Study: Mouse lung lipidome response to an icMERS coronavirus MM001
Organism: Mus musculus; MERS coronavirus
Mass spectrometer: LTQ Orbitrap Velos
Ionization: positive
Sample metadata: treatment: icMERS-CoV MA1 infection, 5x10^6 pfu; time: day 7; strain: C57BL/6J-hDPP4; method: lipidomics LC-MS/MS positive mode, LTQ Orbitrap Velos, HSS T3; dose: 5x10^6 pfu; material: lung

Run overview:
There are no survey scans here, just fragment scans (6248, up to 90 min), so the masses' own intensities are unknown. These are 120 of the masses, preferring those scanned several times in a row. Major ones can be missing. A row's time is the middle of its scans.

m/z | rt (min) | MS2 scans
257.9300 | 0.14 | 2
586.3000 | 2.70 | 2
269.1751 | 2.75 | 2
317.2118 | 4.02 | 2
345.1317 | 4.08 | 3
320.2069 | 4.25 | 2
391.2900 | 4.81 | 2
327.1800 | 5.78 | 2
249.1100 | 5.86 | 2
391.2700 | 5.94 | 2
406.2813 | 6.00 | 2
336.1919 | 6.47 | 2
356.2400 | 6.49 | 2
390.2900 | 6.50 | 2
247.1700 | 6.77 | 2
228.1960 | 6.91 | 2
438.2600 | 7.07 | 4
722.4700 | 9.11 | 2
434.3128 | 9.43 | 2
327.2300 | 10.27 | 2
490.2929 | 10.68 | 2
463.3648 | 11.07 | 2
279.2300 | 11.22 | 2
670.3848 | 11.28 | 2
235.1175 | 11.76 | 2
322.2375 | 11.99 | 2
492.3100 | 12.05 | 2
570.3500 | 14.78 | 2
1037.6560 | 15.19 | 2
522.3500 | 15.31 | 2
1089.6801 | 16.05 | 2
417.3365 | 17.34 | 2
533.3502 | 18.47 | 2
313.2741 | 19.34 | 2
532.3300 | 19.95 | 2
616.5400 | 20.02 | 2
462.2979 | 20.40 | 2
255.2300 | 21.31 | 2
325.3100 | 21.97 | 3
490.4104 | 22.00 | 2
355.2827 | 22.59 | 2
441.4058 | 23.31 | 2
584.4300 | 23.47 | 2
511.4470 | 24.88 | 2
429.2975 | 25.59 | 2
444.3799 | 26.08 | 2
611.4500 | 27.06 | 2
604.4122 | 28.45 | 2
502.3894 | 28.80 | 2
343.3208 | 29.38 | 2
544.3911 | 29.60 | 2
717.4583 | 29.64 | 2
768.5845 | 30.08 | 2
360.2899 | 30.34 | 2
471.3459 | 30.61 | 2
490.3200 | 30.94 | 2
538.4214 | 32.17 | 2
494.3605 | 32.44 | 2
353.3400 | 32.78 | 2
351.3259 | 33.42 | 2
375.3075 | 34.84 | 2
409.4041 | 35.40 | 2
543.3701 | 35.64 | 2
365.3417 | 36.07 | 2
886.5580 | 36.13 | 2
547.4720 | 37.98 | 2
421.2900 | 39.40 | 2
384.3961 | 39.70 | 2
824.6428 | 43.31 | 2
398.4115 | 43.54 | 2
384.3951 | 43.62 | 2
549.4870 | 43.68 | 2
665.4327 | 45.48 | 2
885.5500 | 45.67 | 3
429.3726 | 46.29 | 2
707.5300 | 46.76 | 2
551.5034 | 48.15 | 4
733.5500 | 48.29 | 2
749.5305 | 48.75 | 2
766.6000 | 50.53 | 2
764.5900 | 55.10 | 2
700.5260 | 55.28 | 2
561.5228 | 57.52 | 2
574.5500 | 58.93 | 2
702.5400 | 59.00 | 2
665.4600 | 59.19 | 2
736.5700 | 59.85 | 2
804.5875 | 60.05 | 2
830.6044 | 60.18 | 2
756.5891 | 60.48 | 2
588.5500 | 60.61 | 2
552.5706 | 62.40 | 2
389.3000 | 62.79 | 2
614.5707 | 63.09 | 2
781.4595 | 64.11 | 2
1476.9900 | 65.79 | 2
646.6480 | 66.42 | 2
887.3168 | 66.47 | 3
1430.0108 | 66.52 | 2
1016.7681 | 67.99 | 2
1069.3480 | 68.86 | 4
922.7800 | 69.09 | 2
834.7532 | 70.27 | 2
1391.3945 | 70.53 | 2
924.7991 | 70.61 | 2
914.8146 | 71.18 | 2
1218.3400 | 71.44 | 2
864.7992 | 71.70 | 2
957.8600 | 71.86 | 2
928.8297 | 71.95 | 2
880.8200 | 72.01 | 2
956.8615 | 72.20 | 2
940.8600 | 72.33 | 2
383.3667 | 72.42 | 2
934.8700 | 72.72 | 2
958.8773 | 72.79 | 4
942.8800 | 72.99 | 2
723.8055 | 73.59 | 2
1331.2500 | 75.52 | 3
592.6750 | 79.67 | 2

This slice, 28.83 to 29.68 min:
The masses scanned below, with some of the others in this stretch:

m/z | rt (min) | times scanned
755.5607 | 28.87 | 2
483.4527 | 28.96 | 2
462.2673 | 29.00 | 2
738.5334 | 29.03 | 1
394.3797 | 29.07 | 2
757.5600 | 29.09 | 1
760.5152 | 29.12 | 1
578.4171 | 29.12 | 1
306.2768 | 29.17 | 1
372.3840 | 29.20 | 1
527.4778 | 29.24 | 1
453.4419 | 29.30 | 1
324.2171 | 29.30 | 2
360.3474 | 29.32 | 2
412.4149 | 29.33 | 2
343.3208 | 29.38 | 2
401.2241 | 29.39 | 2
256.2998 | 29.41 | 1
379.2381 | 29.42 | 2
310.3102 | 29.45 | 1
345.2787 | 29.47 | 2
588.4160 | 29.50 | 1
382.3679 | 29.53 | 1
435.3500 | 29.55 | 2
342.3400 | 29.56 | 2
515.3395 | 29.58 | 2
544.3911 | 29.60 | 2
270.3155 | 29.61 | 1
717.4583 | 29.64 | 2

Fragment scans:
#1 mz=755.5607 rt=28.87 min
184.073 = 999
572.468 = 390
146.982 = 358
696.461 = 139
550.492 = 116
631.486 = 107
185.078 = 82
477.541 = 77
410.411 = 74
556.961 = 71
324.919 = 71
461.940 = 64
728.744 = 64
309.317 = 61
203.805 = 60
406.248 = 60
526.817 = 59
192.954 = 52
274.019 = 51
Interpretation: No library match. Candidate ion formulas, none certain: C41H81NaO8P+, score 0.09.

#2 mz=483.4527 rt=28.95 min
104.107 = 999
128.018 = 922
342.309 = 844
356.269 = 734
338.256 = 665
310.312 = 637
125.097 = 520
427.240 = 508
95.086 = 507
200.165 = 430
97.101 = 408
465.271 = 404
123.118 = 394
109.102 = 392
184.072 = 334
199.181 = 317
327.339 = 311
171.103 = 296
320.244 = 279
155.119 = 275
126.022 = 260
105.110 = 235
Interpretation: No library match. Formula: undetermined. Low-mass fragments fit 155.119 C8H15N2O+, 123.118 C9H15+, 109.102 C8H13+, 104.107 C5H14NO+, 97.101 C7H13+, 95.086 C7H11+. Possible markers: 104.107 (choline).

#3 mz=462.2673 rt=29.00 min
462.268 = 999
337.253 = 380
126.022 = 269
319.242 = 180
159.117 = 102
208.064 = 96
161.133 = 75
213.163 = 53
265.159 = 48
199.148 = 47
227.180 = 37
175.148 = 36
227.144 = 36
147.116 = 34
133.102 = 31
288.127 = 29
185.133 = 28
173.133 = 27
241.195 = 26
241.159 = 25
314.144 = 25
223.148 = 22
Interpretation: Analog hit: Taurodeoxycholic acid | CC(CCC(=O)NCCS(=O)(=O)O)C1CCC2C3CCC4CC(O)CCC4(C)C3CC(O)C12C | [M+H-2H2O]+ | delta -2.0157 | -H2. That gives C26H40NO4S+. The formula is firmer than the structure.
Fragment ions:
- m/z 462.268 C26H40NO4S+ (precursor)
- m/z 337.253 C24H33O+
- m/z 319.242 C24H31+
- m/z 288.127 C13H22NO4S+
- m/z 241.195 C18H25+
- m/z 241.159 C17H21O+
- m/z 227.180 C17H23+
- m/z 227.144 C16H19O+
- m/z 223.148 C17H19+
- m/z 213.163 C16H21+
- m/z 208.064 C7H14NO4S+
- m/z 199.148 C15H19+
- m/z 185.133 C14H17+
- m/z 175.148 C13H19+
- m/z 173.133 C13H17+
- m/z 161.133 C12H17+
- m/z 159.117 C12H15+
- m/z 147.116 C11H15+
- m/z 133.102 C10H13+
- m/z 126.022 C2H8NO3S+

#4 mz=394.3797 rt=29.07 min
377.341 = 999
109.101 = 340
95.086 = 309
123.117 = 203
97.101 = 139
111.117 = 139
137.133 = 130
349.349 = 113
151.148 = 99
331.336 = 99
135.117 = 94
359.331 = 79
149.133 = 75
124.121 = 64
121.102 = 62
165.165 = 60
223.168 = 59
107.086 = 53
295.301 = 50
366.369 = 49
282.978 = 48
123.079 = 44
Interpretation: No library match. Candidate ion formulas, none certain: C24H48N3O+, score 0.14. Low-mass fragments fit 165.165 C12H21+, 151.148 C11H19+, 149.133 C11H17+, 137.133 C10H17+, 135.117 C10H15+, 123.117 C9H15+, 121.102 C9H13+, 111.117 C8H15+, 109.101 C8H13+, 107.086 C8H11+, 97.101 C7H13+, 95.086 C7H11+.

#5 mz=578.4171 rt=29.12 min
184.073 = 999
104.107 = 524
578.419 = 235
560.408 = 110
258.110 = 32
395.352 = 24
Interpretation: LPC 22:1, C30H60NO7P, [M+H]+; lysophosphatidylcholine by its class-specific fragments. The chain is known only by its carbons and double bonds.
Fragment ions:
- m/z 578.419 C30H61NO7P+ (precursor)
- m/z 560.408 C30H59NO6P+ loss of H2O
- m/z 184.073 C5H15NO4P+
- m/z 104.107 C5H14NO+

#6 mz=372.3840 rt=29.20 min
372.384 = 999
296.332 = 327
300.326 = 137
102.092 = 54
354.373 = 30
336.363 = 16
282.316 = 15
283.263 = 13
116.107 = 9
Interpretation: C23H50NO2+; most likely C23H49NO2 as [M+H]+. No structure assigned. Confidence 0.72.
Fragment ions:
- m/z 372.384 C23H50NO2+ (precursor)
- m/z 354.373 C23H48NO+ loss of H2O
- m/z 336.363 C23H46N+ loss of 2 H2O
- m/z 300.326 C19H42NO+ loss of C4H8O
- m/z 296.332 C20H42N+ loss of C3H8O2
- m/z 282.316 C19H40N+ loss of C4H10O2
- m/z 102.092 C5H12NO+

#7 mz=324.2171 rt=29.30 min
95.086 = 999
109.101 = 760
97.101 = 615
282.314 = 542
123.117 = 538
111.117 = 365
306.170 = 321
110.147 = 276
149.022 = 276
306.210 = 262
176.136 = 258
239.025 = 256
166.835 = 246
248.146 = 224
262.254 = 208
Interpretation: Ion formula C18H30NO4+; adduct and structure open. Confidence 0.96.
Fragment ions:
- m/z 123.117 C9H15+
- m/z 111.117 C8H15+
- m/z 109.101 C8H13+
- m/z 97.101 C7H13+
- m/z 95.086 C7H11+

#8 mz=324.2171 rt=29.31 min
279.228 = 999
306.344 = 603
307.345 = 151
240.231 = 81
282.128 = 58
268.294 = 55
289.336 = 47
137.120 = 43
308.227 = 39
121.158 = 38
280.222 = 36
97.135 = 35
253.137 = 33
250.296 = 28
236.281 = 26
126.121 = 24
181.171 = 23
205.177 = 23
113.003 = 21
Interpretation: Ion formula C18H30NO4+; adduct and structure open. This scan alone may not settle the call. Much of the strong signal is not assigned to this ion.

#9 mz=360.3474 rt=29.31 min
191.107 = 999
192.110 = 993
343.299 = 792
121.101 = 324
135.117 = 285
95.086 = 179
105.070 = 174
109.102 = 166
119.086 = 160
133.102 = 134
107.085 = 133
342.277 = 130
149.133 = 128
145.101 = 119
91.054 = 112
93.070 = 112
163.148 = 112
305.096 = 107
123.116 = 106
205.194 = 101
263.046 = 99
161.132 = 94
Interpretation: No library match. Formula: undetermined. Low-mass fragments fit 149.133 C11H17+, 135.117 C10H15+, 133.102 C10H13+, 121.101 C9H13+, 119.086 C9H11+, 109.102 C8H13+, 107.085 C8H11+, 105.070 C8H9+, 95.086 C7H11+, 93.070 C7H9+, 91.054 C7H7+.

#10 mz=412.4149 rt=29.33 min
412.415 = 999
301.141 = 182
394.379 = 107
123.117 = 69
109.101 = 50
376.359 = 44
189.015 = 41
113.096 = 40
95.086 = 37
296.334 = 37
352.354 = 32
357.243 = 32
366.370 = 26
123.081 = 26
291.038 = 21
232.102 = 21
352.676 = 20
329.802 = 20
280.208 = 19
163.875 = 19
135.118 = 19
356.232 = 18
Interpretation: Ion formula probably C26H54NO2+. This scan alone may not settle the call.

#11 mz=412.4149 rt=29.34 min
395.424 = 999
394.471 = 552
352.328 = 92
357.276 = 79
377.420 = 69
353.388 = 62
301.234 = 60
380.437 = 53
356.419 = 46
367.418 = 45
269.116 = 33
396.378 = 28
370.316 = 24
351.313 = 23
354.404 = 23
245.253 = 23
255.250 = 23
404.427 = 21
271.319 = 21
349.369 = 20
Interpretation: Ion formula probably C26H54NO2+. This scan alone may not settle the call. Much of the strong signal is not assigned to this ion.

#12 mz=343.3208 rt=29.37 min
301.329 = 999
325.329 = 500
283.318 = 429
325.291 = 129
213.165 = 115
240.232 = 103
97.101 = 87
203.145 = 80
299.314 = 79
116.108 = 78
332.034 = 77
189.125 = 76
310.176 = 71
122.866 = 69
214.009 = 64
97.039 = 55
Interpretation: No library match. Formula: undetermined. Low-mass fragments fit 116.108 C6H14NO+, 97.101 C7H13+.

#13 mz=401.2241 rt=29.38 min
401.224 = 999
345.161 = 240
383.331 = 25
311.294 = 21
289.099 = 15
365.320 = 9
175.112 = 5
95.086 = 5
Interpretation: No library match. Candidate ion formulas, none certain: C23H33N2O2S+, score 0.10. Mass differences fit C4H8 to 345.161.

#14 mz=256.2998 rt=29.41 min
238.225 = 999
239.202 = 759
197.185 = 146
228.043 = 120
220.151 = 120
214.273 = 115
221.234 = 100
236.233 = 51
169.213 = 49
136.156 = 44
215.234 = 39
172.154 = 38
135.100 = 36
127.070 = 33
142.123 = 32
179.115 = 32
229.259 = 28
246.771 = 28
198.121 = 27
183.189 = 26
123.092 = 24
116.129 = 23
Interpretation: Ion formula probably C17H38N+. Much of the strong signal is not assigned to this ion.

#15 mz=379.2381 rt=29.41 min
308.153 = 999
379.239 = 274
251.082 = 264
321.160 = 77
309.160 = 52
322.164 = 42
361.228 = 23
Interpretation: C24H31N2O2+; most likely C24H30N2O2 as [M+H]+. No structure assigned. Confidence 1.00. Class: Anthracenes.
Candidates for C24H30N2O2 [M+H]+, with the chance of each:
- 1,4-bis(pentylamino)anthracene-9,10-dione, CCCCCNc1ccc(NCCCCC)c2c1C(=O)c1ccccc1C2=O, p=48%
- 1,4-bis(3-methylbutylamino)anthracene-9,10-dione, CC(C)CCNc1ccc(NCCC(C)C)c2c1C(=O)c1ccccc1C2=O, p=5%
- 1,4-bis(2-methylbutylamino)anthracene-9,10-dione, CCC(C)CNc1ccc(NCC(C)CC)c2c1C(=O)c1ccccc1C2=O, p=4%
- 1,5-bis(pentylamino)anthracene-9,10-dione, CCCCCNc1cccc2c1C(=O)c1cccc(NCCCCC)c1C2=O, p=3%
- none of these, p=40%
Fragment ions:
- m/z 379.239 C24H31N2O2+ (precursor)
- m/z 321.160 C20H21N2O2+ loss of C4H10
- m/z 309.160 C19H21N2O2+ loss of C5H10
- m/z 308.153 C19H20N2O2+•
- m/z 251.082 C15H11N2O2+

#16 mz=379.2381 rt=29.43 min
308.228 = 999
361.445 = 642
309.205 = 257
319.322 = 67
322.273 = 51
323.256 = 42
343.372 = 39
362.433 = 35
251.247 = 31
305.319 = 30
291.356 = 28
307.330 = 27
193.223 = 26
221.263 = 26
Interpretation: Ion formula C24H31N2O2+; adduct and structure open. This scan alone may not settle the call.

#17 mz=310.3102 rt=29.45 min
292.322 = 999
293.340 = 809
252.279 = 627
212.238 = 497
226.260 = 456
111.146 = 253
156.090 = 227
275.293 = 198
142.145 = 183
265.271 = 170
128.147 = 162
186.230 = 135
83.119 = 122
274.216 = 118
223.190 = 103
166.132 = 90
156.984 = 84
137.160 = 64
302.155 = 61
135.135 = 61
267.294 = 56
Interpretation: Ion formula probably C20H40NO+.

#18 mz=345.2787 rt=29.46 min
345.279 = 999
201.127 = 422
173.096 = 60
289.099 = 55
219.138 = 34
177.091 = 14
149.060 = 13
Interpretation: Ion formula C23H37O2+; adduct and structure open. Confidence 0.97.
Fragment ions:
- m/z 345.279 C23H37O2+ (precursor)
- m/z 219.138 C14H19O2+
- m/z 201.127 C14H17O+
- m/z 173.096 C12H13O+

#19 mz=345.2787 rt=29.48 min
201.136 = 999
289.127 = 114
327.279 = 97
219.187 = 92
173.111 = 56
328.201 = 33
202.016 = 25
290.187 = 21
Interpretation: Ion formula C23H37O2+; adduct and structure open. This scan alone may not settle the call. Much of the strong signal is not assigned to this ion.

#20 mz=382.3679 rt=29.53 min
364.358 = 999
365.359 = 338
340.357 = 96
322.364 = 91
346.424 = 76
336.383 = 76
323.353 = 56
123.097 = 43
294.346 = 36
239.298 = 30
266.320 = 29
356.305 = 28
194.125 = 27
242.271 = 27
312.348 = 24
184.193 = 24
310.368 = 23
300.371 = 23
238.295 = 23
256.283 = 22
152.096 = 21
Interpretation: Ion formula C24H48NO2+; adduct and structure open. Confidence 0.97.
Fragment ions:
- m/z 364.358 C24H46NO+ loss of H2O
- m/z 340.357 C22H46NO+ loss of C2H2O

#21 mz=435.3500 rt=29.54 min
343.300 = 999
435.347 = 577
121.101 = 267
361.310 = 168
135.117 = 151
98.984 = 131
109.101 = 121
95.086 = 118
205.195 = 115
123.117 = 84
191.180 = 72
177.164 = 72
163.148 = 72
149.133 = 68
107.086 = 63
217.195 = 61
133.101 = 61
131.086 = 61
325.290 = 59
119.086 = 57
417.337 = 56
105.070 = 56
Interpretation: C27H47O4+; most likely C27H46O4 as [M+H]+. No structure assigned. Confidence 0.99. Class: Glycerolipids.
Fragment ions:
- m/z 435.347 C27H47O4+ (precursor)
- m/z 417.337 C27H45O3+ loss of H2O
- m/z 361.310 C24H41O2+ loss of C3H6O2
- m/z 343.300 C24H39O+ loss of C3H8O3
- m/z 325.290 C24H37+
- m/z 217.195 C16H25+
- m/z 205.195 C15H25+
- m/z 191.180 C14H23+
- m/z 177.164 C13H21+
- m/z 163.148 C12H19+
- m/z 149.133 C11H17+
- m/z 135.117 C10H15+
- m/z 133.101 C10H13+
- m/z 131.086 C10H11+
- m/z 123.117 C9H15+
- m/z 121.101 C9H13+
- m/z 119.086 C9H11+
- m/z 109.101 C8H13+
- m/z 107.086 C8H11+
- m/z 105.070 C8H9+
- m/z 95.086 C7H11+

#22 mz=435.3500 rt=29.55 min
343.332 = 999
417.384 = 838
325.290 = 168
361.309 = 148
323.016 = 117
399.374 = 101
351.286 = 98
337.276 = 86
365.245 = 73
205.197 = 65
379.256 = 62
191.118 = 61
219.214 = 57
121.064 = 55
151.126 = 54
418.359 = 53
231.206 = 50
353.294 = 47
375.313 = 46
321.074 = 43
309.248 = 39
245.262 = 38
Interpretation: Ion formula C27H47O4+; adduct and structure open. This scan alone may not settle the call. Much of the strong signal is not assigned to this ion.

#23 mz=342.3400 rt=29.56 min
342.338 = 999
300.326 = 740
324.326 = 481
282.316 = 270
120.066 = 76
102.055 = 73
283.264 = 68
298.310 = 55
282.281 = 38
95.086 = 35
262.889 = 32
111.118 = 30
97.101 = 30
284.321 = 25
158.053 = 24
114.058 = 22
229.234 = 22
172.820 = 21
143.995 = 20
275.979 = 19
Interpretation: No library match. Formula: undetermined. Low-mass fragments fit 120.066 C4H10NO3+, 102.055 C4H8NO2+.

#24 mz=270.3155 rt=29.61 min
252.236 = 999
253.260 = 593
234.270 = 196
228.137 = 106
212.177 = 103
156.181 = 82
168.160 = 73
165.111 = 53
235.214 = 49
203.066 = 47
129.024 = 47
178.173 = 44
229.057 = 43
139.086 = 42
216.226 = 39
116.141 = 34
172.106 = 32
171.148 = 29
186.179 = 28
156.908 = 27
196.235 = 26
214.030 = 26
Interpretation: Ion formula probably C18H40N+. Much of the strong signal is not assigned to this ion.

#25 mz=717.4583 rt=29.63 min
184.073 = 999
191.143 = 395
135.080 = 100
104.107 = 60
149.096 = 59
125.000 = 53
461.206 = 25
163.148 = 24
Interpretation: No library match. Candidate ion formulas, none certain: C40H66N2O7P+, score 0.15. Low-mass fragments fit 104.107 C5H14NO+.

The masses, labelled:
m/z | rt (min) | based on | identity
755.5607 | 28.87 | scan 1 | unknown
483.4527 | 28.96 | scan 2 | unknown
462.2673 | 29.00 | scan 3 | C26H40NO4S+
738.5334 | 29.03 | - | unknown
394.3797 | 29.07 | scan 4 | unknown
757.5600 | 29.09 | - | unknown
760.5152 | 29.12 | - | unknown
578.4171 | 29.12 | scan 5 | LPC 22:1, C30H60NO7P [M+H]+
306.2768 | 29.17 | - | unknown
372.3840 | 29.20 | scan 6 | probably C23H49NO2 [M+H]+
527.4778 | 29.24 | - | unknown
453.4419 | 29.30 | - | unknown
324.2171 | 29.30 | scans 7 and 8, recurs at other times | C18H30NO4+ (perhaps background, or a peak's tail)
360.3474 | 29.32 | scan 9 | unknown
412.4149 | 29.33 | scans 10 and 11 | tentatively C26H54NO2+
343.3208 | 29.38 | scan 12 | unknown
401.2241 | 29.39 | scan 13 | unknown
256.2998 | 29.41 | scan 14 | tentatively C17H38N+ (the spectrum may be mixed)
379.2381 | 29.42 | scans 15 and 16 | probably C24H30N2O2 [M+H]+
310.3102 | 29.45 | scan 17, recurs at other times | tentatively C20H40NO+ (perhaps background, or a peak's tail)
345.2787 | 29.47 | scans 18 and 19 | C23H37O2+
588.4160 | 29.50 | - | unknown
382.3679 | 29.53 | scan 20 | C24H48NO2+
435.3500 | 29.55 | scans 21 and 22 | probably C27H46O4 [M+H]+
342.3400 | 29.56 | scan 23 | unknown
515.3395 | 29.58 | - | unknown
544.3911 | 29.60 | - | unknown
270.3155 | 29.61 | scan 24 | tentatively C18H40N+ (the spectrum may be mixed)
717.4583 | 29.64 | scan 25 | unknown